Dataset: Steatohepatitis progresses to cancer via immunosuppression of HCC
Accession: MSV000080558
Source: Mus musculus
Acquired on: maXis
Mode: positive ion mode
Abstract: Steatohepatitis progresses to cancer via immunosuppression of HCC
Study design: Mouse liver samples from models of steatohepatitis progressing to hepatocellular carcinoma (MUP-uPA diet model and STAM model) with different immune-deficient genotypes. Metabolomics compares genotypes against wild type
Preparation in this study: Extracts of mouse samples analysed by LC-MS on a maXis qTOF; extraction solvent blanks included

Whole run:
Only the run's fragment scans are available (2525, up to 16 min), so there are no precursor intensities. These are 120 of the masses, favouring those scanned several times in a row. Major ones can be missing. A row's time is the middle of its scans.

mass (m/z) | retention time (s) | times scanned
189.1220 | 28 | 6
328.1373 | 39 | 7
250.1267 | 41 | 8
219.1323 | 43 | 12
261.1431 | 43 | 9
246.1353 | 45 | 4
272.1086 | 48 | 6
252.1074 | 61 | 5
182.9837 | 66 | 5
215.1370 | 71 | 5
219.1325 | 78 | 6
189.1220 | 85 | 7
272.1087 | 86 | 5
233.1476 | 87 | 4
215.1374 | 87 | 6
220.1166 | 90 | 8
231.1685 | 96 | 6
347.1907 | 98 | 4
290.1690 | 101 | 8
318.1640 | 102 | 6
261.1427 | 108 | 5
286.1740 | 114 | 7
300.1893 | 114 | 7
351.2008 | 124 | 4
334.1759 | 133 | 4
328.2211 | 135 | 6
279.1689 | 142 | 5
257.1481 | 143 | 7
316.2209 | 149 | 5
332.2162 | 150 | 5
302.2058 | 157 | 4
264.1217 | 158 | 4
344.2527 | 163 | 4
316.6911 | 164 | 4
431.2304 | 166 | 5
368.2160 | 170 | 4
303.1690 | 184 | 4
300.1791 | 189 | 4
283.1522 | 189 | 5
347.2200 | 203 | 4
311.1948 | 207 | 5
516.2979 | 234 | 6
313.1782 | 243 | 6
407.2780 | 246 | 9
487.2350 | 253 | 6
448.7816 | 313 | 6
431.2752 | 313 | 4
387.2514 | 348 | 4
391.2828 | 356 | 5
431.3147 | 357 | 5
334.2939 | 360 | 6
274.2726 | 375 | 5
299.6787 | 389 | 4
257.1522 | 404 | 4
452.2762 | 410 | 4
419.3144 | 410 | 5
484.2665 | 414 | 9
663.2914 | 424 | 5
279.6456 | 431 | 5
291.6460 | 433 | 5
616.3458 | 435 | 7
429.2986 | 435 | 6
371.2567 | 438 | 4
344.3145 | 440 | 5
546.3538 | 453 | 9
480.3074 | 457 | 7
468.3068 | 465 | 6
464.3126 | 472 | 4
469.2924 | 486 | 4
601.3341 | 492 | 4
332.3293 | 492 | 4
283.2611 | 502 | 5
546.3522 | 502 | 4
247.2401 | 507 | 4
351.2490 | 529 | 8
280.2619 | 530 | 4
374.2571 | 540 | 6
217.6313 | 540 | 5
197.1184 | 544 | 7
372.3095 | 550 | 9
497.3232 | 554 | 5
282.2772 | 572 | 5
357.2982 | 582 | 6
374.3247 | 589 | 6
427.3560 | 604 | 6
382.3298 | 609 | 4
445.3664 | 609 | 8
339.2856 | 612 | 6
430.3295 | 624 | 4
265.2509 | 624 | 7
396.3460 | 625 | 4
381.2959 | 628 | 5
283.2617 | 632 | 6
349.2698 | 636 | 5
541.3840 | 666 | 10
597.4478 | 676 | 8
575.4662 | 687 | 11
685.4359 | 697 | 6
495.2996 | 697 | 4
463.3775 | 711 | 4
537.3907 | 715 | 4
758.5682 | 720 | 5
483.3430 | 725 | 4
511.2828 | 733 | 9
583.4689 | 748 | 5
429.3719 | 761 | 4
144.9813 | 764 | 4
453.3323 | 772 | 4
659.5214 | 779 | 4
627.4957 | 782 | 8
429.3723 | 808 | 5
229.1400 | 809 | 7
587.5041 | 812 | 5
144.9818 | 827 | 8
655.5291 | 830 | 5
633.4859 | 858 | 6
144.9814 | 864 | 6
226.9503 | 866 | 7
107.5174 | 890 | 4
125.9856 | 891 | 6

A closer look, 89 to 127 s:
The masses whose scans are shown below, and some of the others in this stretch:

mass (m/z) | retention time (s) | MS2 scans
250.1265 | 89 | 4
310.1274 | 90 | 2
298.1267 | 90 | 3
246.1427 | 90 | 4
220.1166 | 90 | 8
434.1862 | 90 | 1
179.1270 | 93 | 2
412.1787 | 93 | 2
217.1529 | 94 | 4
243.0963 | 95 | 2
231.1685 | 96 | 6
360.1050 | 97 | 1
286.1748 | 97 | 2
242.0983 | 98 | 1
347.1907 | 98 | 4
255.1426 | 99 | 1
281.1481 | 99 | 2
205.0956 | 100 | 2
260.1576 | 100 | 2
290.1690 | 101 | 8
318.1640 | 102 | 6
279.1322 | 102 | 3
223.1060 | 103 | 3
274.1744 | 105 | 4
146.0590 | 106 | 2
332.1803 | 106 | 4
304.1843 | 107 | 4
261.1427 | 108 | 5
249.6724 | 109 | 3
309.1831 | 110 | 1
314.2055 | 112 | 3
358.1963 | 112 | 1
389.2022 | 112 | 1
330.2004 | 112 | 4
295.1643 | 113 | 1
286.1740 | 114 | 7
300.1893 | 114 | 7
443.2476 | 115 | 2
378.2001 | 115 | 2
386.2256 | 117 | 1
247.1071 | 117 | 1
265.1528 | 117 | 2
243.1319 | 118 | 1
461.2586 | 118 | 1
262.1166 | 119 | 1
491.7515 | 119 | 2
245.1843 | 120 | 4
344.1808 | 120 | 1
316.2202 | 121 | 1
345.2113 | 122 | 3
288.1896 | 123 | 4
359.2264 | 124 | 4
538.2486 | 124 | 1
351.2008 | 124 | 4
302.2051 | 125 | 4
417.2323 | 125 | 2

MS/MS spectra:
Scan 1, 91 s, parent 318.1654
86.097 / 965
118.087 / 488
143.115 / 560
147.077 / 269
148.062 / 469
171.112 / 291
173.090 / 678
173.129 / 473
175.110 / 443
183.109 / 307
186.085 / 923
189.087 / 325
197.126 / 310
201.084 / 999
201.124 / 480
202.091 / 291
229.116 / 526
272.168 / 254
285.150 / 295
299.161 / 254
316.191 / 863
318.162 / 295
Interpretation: Likely formula C13H23N3O6 ([M+H]+, ion C13H24N3O6+). A better scan would help confirm this.
Assigned peaks: 86.097 C5H12N+ | 147.077 C5H11N2O3+ loss of C8H13NO3 | 171.112 C8H15N2O2+ loss of C5H9NO4 | 173.090 C7H13N2O3+ loss of C6H11NO3 | 173.129 C8H17N2O2+ loss of C5H7NO4 | 186.085 C7H12N3O3+ loss of C6H12O3 | 189.087 C7H13N2O4+ loss of C6H11NO2 | 197.126 C10H17N2O2+ loss of C3H7NO4 | 201.084 C8H13N2O4+ loss of C5H11NO2 | 229.116 C10H17N2O4+ loss of C3H7NO2 | 318.162 C13H24N3O6+ (precursor)

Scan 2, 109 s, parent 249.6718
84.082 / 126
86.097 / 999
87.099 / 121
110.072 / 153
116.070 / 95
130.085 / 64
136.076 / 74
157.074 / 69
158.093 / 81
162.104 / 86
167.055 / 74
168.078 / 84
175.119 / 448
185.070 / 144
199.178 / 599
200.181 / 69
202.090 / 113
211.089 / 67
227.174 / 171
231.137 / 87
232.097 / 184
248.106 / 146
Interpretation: Formula: undetermined. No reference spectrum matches.

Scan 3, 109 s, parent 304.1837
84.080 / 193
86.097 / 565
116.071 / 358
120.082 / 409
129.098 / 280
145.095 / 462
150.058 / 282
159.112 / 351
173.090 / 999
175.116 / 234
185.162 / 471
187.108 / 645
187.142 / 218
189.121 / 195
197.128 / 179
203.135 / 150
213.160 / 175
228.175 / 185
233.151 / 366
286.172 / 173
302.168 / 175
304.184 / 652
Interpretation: Likely formula C13H25N3O5 ([M+H]+, ion C13H26N3O5+).

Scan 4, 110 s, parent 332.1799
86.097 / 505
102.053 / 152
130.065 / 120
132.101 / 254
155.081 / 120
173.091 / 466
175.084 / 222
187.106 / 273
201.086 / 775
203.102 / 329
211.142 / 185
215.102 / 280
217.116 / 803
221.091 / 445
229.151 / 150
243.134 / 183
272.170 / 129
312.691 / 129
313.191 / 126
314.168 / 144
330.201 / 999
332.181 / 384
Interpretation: Likely formula C14H25N3O6 ([M+H]+, ion C14H26N3O6+).
Structure candidates for C14H25N3O6 [M+H]+, most likely first: 0.07 Glu-Ala-Leu, CC(C)CC(NC(=O)C(C)NC(=O)C(N)CCC(=O)O)C(=O)O | 0.04 Glu-Ala-Ile, CCC(C)C(NC(=O)C(C)NC(=O)C(N)CCC(=O)O)C(=O)O | 0.89 not listed
Assigned peaks: 86.097 C5H12N+ | 102.053 C4H8NO2+ | 130.065 C9H8N+ | 132.101 C6H14NO2+ | 155.081 C7H11N2O2+ loss of C7H15NO4 | 173.091 C7H13N2O3+ loss of C7H13NO3 | 187.106 C8H15N2O3+ loss of C6H11NO3 | 201.086 C8H13N2O4+ loss of C6H13NO2 | 203.102 C8H15N2O4+ loss of C6H11NO2 | 211.142 C11H19N2O2+ loss of C3H7NO4 | 215.102 C9H15N2O4+ loss of C5H11NO2 | 217.116 C9H17N2O4+ loss of C5H9NO2 | 221.091 C11H13N2O3+ | 243.134 C11H19N2O4+ loss of C3H7NO2 | 314.168 C14H24N3O5+ loss of H2O | 332.181 C14H26N3O6+ (precursor)

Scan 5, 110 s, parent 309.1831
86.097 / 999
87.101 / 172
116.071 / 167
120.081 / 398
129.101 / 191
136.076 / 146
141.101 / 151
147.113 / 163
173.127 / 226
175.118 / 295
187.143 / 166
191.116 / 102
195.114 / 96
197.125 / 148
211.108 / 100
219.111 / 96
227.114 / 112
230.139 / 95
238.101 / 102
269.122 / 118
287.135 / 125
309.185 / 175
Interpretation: Low-mass fragments fit 136.076 C8H10NO+, 116.071 C5H10NO2+, 86.097 C5H12N+. Possible markers: 86.097 (leucine or isoleucine immonium). Formula: undetermined. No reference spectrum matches.

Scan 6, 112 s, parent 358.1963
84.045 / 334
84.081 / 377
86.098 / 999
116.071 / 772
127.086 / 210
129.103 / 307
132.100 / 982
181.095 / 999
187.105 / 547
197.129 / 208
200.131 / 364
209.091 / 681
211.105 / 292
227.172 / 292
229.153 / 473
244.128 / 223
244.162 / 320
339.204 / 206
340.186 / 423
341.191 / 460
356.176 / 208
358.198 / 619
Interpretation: Tentative composition C16H28N3O6+. A better scan would help confirm this.
Structure candidates for C16H27N3O6 [M+H]+, most likely first: 0.11 Pro-Glu-Ile, CCC(C)C(NC(=O)C(CCC(=O)O)NC(=O)C1CCCN1)C(=O)O | 0.89 not listed
Assigned peaks: 84.045 C4H6NO+ | 84.081 C5H10N+ | 116.071 C5H10NO2+ | 127.086 C6H11N2O+ | 129.103 C6H13N2O+ | 132.100 C6H14NO2+ | 181.095 C9H13N2O2+ loss of C7H15NO4 | 197.129 C10H17N2O2+ loss of C6H11NO4 | 209.091 C10H13N2O3+ loss of C6H15NO3 | 211.105 C10H15N2O3+ loss of C6H13NO3 | 229.153 C11H21N2O3+ loss of C5H7NO3 | 244.128 C10H18N3O4+ loss of C6H10O2 | 340.186 C16H26N3O5+ loss of H2O | 358.198 C16H28N3O6+ (precursor)

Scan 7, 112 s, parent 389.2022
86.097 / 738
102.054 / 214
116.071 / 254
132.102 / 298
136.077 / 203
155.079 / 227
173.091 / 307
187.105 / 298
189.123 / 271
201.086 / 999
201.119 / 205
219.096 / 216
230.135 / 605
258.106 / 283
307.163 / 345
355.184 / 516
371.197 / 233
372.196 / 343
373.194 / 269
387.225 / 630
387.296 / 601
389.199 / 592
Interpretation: Tentative composition C16H29N4O7+.
Assigned peaks: 86.097 C5H12N+ | 102.054 C4H8NO2+ | 116.071 C5H10NO2+ | 132.102 C6H14NO2+ | 173.091 C7H13N2O3+ | 189.123 C8H17N2O3+ | 201.086 C8H13N2O4+ loss of C8H16N2O3 | 219.096 C8H15N2O5+ loss of C8H14N2O2 | 258.106 C10H16N3O5+ loss of C6H13NO2 | 389.199 C16H29N4O7+ (precursor)

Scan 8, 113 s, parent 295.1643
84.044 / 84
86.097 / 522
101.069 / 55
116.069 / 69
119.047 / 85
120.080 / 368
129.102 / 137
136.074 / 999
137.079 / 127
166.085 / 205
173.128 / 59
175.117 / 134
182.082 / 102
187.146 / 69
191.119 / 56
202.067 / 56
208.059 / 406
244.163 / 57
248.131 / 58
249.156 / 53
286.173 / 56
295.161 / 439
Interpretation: [M+H]+ of C15H22N2O4; a weak lead is H-Tyr-Ile-OH, CCC(C)C(NC(=O)C(N)Cc1ccc(O)cc1)C(=O)O or something close to it. Likely class: Carboxylic acids and derivatives.
Structure candidates for C15H22N2O4 [M+H]+, most likely first: 0.19 H-Tyr-Ile-OH, CCC(C)C(NC(=O)C(N)Cc1ccc(O)cc1)C(=O)O | 0.09 H-Tyr-Leu-OH, CC(C)CC(NC(=O)C(N)Cc1ccc(O)cc1)C(=O)O | 0.72 not listed
Assigned peaks: 84.044 C4H6NO+ | 86.097 C5H12N+ | 101.069 C4H9N2O+ loss of C11H14O3 | 116.069 C5H10NO2+ loss of C10H13NO2 | 120.080 C8H10N+ loss of C7H13NO4 | 129.102 C6H13N2O+ loss of C9H10O3 | 136.074 C8H10NO+ loss of C7H13NO3 | 166.085 C9H12NO2+ loss of C6H11NO2 | 173.128 C8H17N2O2+ loss of C7H6O2 | 182.082 C9H12NO3+ loss of C6H11NO | 187.146 C14H19+ loss of CH4N2O4 | 191.119 C11H15N2O+ loss of C4H8O3 | 208.059 C10H10NO4+ loss of C5H13N | 295.161 C15H23N2O4+ (precursor)

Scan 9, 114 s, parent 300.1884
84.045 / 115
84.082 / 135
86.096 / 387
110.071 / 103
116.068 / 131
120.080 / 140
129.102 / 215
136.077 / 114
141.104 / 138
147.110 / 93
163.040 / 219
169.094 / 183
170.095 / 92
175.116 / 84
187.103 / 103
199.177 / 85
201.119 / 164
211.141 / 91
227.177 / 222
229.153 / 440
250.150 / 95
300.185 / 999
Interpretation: Low-mass fragments fit 86.096 C5H12N+. Possible markers: 86.096 (leucine or isoleucine immonium). Formula: undetermined. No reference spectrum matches.

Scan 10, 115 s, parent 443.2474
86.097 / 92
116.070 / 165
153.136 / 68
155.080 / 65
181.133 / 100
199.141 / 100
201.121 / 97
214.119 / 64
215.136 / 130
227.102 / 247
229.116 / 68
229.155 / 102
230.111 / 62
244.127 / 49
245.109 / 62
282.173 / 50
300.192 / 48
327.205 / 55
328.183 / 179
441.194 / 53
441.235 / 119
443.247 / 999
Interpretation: Tentative composition C20H35N4O7+.
Assigned peaks: 86.097 C5H12N+ | 116.070 C5H10NO2+ | 155.080 C7H11N2O2+ | 181.133 C10H17N2O+ | 201.121 C9H17N2O3+ | 215.136 C10H19N2O3+ | 227.102 C10H15N2O4+ | 229.116 C10H17N2O4+ | 229.155 C11H21N2O3+ | 230.111 C9H16N3O4+ | 244.127 C10H18N3O4+ loss of C10H17NO3 | 245.109 C5H17N4O7+ loss of C15H18 | 328.183 C15H26N3O5+ loss of C5H9NO2 | 443.247 C20H35N4O7+ (precursor)

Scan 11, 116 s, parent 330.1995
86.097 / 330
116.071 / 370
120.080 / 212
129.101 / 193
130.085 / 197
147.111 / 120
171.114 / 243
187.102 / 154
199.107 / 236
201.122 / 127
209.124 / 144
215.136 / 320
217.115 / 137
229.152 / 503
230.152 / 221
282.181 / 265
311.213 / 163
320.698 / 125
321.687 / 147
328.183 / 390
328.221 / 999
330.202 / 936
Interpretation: Tentative composition C15H28N3O5+. A better scan would help confirm this.

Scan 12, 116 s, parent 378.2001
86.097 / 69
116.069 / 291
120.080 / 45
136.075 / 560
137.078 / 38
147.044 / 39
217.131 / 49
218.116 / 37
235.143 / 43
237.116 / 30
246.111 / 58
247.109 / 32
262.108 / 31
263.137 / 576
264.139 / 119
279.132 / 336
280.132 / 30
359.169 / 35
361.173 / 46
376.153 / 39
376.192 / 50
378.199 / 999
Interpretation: [M+H]+ of C19H27N3O5; a weak lead is Val-Tyr-Pro, CC(C)C(N)C(=O)NC(Cc1ccc(O)cc1)C(=O)N1CCCC1C(=O)O or something close to it.
Structure candidates for C19H27N3O5 [M+H]+, most likely first: 0.13 Val-Tyr-Pro, CC(C)C(N)C(=O)NC(Cc1ccc(O)cc1)C(=O)N1CCCC1C(=O)O | 0.11 NCCCCC(=O)NC(Cc1ccc(O)cc1)C(=O)N1CCCC1C(=O)O (in silico) | 0.07 Tyr-Val-Pro, CC(C)C(NC(=O)C(N)Cc1ccc(O)cc1)C(=O)N1CCCC1C(=O)O | 0.69 not listed
Assigned peaks: 86.097 C5H12N+ | 116.069 C5H10NO2+ | 120.080 C8H10N+ | 136.075 C8H10NO+ | 147.044 C9H7O2+ | 218.116 C13H16NO2+ loss of C6H12N2O3 | 235.143 C13H19N2O2+ loss of C6H9NO3 | 246.111 C14H16NO3+ loss of C5H12N2O2 | 247.109 C18H15O+ | 262.108 C14H16NO4+ loss of C5H12N2O | 263.137 C14H19N2O3+ loss of C5H9NO2 | 279.132 C14H19N2O4+ loss of C5H9NO | 280.132 C18H18NO2+ | 361.173 C19H25N2O5+ loss of NH3 | 378.199 C19H28N3O5+ (precursor)

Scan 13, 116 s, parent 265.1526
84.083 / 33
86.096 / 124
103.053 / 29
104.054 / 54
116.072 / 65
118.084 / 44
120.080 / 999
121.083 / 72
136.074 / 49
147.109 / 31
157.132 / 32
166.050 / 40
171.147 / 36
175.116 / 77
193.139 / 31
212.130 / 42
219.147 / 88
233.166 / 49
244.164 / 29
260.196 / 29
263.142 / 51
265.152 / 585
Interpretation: Likely Phenylalanylvaline, CC(C)C(NC(=O)C(N)Cc1ccccc1)C(=O)O or a close isomer (C14H20N2O3, [M+H]+). Likely class: Carboxylic acids and derivatives.
Assigned peaks: 86.096 C5H12N+ loss of C9H9NO3 | 118.084 C5H12NO2+ loss of C9H9NO | 120.080 C8H10N+ loss of C6H11NO3 | 136.074 C8H10NO+ loss of C6H11NO2 | 166.050 C8H8NO3+ loss of C6H13N | 219.147 C13H19N2O+ loss of CH2O2 | 265.152 C14H21N2O3+ (precursor)

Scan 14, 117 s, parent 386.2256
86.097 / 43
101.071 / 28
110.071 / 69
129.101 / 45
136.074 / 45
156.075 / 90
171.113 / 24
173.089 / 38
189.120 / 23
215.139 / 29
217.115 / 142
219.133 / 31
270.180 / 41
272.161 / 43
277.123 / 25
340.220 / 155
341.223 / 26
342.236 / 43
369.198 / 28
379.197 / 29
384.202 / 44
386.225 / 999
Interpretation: Tentative composition C18H32N3O6+. A better scan would help confirm this.
Assigned peaks: 86.097 C5H12N+ | 101.071 C4H9N2O+ | 110.071 C5H8N3+ | 129.101 C6H13N2O+ | 171.113 C8H15N2O2+ | 215.139 C10H19N2O3+ loss of C8H13NO3 | 219.133 C9H19N2O4+ loss of C9H13NO2 | 270.180 C13H24N3O3+ loss of C5H8O3 | 340.220 C17H30N3O4+ loss of CH2O2 | 342.236 C17H32N3O4+ loss of CO2 | 369.198 C18H29N2O6+ loss of NH3 | 386.225 C18H32N3O6+ (precursor)

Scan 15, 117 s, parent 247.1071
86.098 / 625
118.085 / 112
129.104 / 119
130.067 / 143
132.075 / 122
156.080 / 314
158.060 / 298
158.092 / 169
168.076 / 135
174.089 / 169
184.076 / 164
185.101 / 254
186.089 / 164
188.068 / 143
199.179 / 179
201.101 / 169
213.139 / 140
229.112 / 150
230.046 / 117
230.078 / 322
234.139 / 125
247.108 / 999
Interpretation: Likely formula C13H14N2O3 ([M+H]+, ion C13H15N2O3+).

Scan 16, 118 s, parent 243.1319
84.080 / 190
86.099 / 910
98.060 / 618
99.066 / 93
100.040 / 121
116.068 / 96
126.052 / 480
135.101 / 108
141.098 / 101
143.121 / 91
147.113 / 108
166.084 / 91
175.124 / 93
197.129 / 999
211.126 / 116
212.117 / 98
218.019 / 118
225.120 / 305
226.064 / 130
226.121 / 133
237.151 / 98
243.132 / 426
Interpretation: Tentative composition C11H19N2O4+. A better scan would help confirm this.

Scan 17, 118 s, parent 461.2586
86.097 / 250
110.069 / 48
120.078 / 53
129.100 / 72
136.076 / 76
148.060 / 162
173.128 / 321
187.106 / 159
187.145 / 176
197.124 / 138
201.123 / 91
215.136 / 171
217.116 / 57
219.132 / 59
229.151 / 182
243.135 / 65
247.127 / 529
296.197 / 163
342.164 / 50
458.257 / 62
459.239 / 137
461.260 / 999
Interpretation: Likely formula C20H36N4O8 ([M+H]+, ion C20H37N4O8+).
Assigned peaks: 86.097 C5H12N+ | 110.069 C5H8N3+ | 136.076 C8H10NO+ | 148.060 C5H10NO4+ | 173.128 C8H17N2O2+ | 187.106 C8H15N2O3+ | 197.124 C5H17N4O4+ | 201.123 C9H17N2O3+ | 217.116 C9H17N2O4+ | 219.132 C9H19N2O4+ | 247.127 C10H19N2O5+ | 342.164 C15H24N3O6+ loss of C5H13NO2 | 461.260 C20H37N4O8+ (precursor)

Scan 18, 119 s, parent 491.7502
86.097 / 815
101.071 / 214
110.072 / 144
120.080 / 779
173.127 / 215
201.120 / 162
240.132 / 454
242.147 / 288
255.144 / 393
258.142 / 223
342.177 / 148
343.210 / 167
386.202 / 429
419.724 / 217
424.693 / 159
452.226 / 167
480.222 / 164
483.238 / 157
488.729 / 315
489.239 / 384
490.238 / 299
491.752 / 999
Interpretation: Low-mass fragments fit 120.080 C8H10N+, 101.071 C4H9N2O+, 86.097 C5H12N+. Possible markers: 120.080 (phenylalanine immonium), 86.097 (leucine or isoleucine immonium). Formula: undetermined. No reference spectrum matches.

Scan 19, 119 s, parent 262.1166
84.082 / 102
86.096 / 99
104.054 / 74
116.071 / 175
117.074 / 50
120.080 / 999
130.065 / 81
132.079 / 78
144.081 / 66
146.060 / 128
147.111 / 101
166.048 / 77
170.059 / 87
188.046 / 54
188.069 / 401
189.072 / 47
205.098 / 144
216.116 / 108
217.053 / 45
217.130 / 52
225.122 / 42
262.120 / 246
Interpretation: [M+H]+ of C13H15N3O3; a weak lead is Glycyl-tryptophan, NCC(=O)NC(Cc1c[nH]c2ccccc12)C(=O)O or something close to it.
Assigned peaks: 86.096 C5H12N+ loss of C8H4N2O3 | 116.071 C5H10NO2+ loss of C8H6N2O | 120.080 C8H10N+ loss of C5H6N2O3 | 130.065 C9H8N+ loss of C4H8N2O3 | 132.079 C9H10N+ loss of C4H6N2O3 | 146.060 C9H8NO+ loss of C4H8N2O2 | 166.048 C8H8NO3+ loss of C5H8N2 | 170.059 C11H8NO+ loss of C2H8N2O2 | 188.069 C11H10NO2+ loss of C2H6N2O | 205.098 C11H13N2O2+ loss of C2H3NO | 262.120 C13H16N3O3+ (precursor)

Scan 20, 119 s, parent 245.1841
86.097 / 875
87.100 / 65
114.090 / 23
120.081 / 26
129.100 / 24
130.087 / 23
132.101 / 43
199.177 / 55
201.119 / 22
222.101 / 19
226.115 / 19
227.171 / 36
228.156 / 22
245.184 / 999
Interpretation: Likely formula C12H24N2O3 ([M+H]+, ion C12H25N2O3+). A better scan would help confirm this.
Structure candidates for C12H24N2O3 [M+H]+, most likely first: 0.06 2-(6-aminohexanoylamino)-4-methylpentanoic acid, CC(C)CC(NC(=O)CCCCCN)C(=O)O | 0.04 2-(6-aminohexanoylamino)-3-methylpentanoic acid, CCC(C)C(NC(=O)CCCCCN)C(=O)O | 0.90 not listed
Assigned peaks: 86.097 C5H12N+ loss of C7H13NO3 | 132.101 C6H14NO2+ loss of C6H11NO | 245.184 C12H25N2O3+ (precursor)

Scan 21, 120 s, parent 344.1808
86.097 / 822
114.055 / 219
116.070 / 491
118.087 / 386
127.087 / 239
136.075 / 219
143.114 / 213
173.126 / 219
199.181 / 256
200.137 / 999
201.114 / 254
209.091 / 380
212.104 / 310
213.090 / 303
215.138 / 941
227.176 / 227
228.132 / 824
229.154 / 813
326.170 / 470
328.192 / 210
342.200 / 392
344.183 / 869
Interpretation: Mass differences fit H2O to 326.170, C5H7NO3 to 215.138. Ranked ion formulas (unconfirmed): C15H26N3O6+ 0.65. Top candidate: [M+H]+ of C15H25N3O6. Under C15H26N3O6+: peaks explained: 326.170 C15H24N3O5+, 229.154 C11H21N2O3+, 228.132 C10H18N3O3+, 227.176 C12H23N2O2+, 215.138 C10H19N2O3+, 213.090 C14H13O2+, 212.104 C14H14NO+, 209.091 C10H13N2O3+, 200.137 C9H18N3O2+, 199.181 C11H23N2O+, 136.075 C8H10NO+, 127.087 C6H11N2O+, 118.087 C5H12NO2+, 116.070 C5H10NO2+, 114.055 C5H8NO2+, 86.097 C5H12N+. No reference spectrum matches.

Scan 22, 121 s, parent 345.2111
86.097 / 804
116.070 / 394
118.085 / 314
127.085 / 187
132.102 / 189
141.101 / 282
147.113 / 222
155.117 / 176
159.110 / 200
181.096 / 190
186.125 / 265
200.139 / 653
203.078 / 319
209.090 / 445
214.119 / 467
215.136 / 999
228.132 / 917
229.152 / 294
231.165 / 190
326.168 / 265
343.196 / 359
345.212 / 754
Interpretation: Likely formula C15H28N4O5 ([M+H]+, ion C15H29N4O5+).
Assigned peaks: 86.097 C5H12N+ | 116.070 C5H10NO2+ | 118.085 C5H12NO2+ | 127.085 C6H11N2O+ | 132.102 C6H14NO2+ | 141.101 C7H13N2O+ | 147.113 C6H15N2O2+ loss of C9H14N2O3 | 155.117 C8H15N2O+ loss of C7H14N2O4 | 181.096 C9H13N2O2+ loss of C6H16N2O3 | 215.136 C10H19N2O3+ loss of C5H10N2O2 | 228.132 C10H18N3O3+ loss of C5H11NO2 | 229.152 C11H21N2O3+ loss of C4H8N2O2 | 345.212 C15H29N4O5+ (precursor)

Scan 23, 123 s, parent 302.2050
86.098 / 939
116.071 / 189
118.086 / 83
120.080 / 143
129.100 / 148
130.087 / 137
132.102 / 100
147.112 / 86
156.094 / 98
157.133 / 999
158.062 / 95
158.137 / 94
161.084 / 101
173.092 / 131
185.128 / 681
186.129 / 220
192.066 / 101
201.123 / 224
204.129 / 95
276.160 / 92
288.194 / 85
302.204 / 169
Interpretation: Likely formula C14H27N3O4 ([M+H]+, ion C14H28N3O4+).
Structure candidates for C14H27N3O4 [M+H]+, most likely first: 0.06 Ala-Ile-Val, CCC(C)C(NC(=O)C(C)N)C(=O)NC(C(=O)O)C(C)C | 0.04 Ala-Leu-Val, CC(C)CC(NC(=O)C(C)N)C(=O)NC(C(=O)O)C(C)C | 0.90 not listed
Assigned peaks: 116.071 C5H10NO2+ loss of C9H18N2O2 | 118.086 C5H12NO2+ loss of C9H16N2O2 | 120.080 C8H10N+ | 129.100 C6H13N2O+ loss of C8H15NO3 | 130.087 C6H12NO2+ loss of C8H16N2O2 | 132.102 C6H14NO2+ loss of C8H14N2O2 | 147.112 C6H15N2O2+ loss of C8H13NO2 | 157.133 C8H17N2O+ loss of C6H11NO3 | 173.092 C7H13N2O3+ loss of C7H15NO | 185.128 C9H17N2O2+ loss of C5H11NO2 | 201.123 C9H17N2O3+ loss of C5H11NO | 302.204 C14H28N3O4+ (precursor)

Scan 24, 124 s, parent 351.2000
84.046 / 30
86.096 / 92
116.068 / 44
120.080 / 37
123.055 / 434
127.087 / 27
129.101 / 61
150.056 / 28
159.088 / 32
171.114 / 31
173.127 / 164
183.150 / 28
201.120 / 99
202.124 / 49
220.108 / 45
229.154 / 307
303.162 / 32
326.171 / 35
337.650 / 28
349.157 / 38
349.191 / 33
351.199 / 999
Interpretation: Tentative composition C17H27N4O4+.
Assigned peaks: 86.096 C5H12N+ | 120.080 C8H10N+ | 123.055 C6H7N2O+ | 127.087 C6H11N2O+ | 129.101 C6H13N2O+ | 159.088 C5H11N4O2+ loss of C12H16O2 | 173.127 C8H17N2O2+ loss of C9H10N2O2 | 229.154 C11H21N2O3+ loss of C6H6N2O | 351.199 C17H27N4O4+ (precursor)

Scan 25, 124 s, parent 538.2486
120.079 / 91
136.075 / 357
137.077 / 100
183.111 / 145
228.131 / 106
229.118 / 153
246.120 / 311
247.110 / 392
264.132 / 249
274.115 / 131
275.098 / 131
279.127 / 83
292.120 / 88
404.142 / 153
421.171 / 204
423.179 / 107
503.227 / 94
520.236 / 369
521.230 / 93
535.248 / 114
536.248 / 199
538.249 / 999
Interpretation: Mass differences fit H2O to 520.236. Formula: undetermined. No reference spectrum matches.

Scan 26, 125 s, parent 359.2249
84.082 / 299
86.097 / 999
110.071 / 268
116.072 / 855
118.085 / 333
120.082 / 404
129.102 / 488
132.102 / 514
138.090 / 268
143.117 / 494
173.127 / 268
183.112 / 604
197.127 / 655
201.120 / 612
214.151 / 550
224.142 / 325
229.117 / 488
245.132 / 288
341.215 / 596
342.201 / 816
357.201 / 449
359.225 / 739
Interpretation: Likely formula C16H30N4O5 ([M+H]+, ion C16H31N4O5+). A better scan would help confirm this.
Assigned peaks: 86.097 C5H12N+ | 110.071 C5H8N3+ | 129.102 C6H13N2O+ | 132.102 C6H14NO2+ | 138.090 C8H12NO+ | 143.117 C7H15N2O+ | 173.127 C8H17N2O2+ loss of C8H14N2O3 | 183.112 C9H15N2O2+ loss of C7H16N2O3 | 197.127 C10H17N2O2+ loss of C6H14N2O3 | 229.117 C10H17N2O4+ loss of C6H14N2O | 341.215 C16H29N4O4+ loss of H2O | 342.201 C16H28N3O5+ loss of NH3 | 359.225 C16H31N4O5+ (precursor)

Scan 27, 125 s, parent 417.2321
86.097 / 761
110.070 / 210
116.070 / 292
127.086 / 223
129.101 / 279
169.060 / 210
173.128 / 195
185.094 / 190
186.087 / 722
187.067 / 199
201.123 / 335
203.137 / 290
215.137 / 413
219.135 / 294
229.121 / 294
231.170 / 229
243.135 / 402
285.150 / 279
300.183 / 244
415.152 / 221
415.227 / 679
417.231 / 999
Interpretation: Likely formula C18H32N4O7 ([M+H]+, ion C18H33N4O7+). A better scan would help confirm this.
Assigned peaks: 86.097 C5H12N+ | 110.070 C5H8N3+ | 116.070 C5H10NO2+ | 127.086 C6H11N2O+ | 129.101 C6H13N2O+ | 169.060 C7H9N2O3+ | 173.128 C8H17N2O2+ | 185.094 C13H13O+ | 186.087 C7H12N3O3+ | 201.123 C9H17N2O3+ | 203.137 C9H19N2O3+ | 215.137 C10H19N2O3+ | 229.121 C15H17O2+ | 231.170 C11H23N2O3+ loss of C7H10N2O4 | 417.231 C18H33N4O7+ (precursor)

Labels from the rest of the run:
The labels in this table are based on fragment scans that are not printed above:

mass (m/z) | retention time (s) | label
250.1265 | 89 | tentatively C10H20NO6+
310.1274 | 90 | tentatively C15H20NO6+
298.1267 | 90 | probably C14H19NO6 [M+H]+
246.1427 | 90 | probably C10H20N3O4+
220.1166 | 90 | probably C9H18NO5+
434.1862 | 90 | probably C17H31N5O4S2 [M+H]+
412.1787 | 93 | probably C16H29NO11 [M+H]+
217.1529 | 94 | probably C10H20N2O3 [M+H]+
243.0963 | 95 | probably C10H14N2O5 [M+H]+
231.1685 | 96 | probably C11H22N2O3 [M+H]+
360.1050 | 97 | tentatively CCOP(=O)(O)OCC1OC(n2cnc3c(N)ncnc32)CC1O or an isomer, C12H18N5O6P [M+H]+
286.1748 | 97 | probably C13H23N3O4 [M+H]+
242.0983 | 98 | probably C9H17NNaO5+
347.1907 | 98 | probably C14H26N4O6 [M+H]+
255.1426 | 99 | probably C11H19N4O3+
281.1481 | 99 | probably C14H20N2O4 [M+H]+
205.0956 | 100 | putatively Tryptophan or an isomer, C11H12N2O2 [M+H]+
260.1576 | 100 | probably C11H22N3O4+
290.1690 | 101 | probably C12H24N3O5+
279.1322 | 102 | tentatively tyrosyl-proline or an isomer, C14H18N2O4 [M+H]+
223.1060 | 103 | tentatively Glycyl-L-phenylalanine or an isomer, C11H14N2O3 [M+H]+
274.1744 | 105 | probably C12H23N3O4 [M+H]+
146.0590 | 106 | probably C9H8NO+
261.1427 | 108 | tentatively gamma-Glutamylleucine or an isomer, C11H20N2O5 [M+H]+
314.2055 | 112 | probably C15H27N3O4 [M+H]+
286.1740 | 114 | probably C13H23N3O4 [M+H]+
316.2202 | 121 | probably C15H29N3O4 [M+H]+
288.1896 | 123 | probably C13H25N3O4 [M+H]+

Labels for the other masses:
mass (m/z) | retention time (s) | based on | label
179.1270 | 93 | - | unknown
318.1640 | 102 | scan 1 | probably C13H23N3O6 [M+H]+
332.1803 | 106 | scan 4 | probably C14H25N3O6 [M+H]+
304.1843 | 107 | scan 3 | probably C13H25N3O5 [M+H]+
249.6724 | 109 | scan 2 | unknown
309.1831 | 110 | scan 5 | unknown
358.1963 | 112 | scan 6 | tentatively C16H28N3O6+
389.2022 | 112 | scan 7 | tentatively C16H29N4O7+
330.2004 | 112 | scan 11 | tentatively C15H28N3O5+
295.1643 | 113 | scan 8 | tentatively H-Tyr-Ile-OH or an isomer, C15H22N2O4 [M+H]+
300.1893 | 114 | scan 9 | unknown
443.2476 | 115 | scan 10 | tentatively C20H35N4O7+
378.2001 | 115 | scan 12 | tentatively Val-Tyr-Pro or an isomer, C19H27N3O5 [M+H]+
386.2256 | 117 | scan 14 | tentatively C18H32N3O6+
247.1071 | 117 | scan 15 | probably C13H14N2O3 [M+H]+
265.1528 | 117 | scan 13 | likely Phenylalanylvaline or an isomer, C14H20N2O3 [M+H]+
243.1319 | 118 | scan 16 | tentatively C11H19N2O4+
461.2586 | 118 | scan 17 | probably C20H36N4O8 [M+H]+
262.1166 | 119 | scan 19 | tentatively Glycyl-tryptophan or an isomer, C13H15N3O3 [M+H]+
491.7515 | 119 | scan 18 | unknown
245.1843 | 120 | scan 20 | probably C12H24N2O3 [M+H]+
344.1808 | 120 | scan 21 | unknown
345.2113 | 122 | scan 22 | probably C15H28N4O5 [M+H]+
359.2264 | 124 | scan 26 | probably C16H30N4O5 [M+H]+
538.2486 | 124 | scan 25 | unknown
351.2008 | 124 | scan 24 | tentatively C17H27N4O4+
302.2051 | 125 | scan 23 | probably C14H27N3O4 [M+H]+
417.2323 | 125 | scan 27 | probably C18H32N4O7 [M+H]+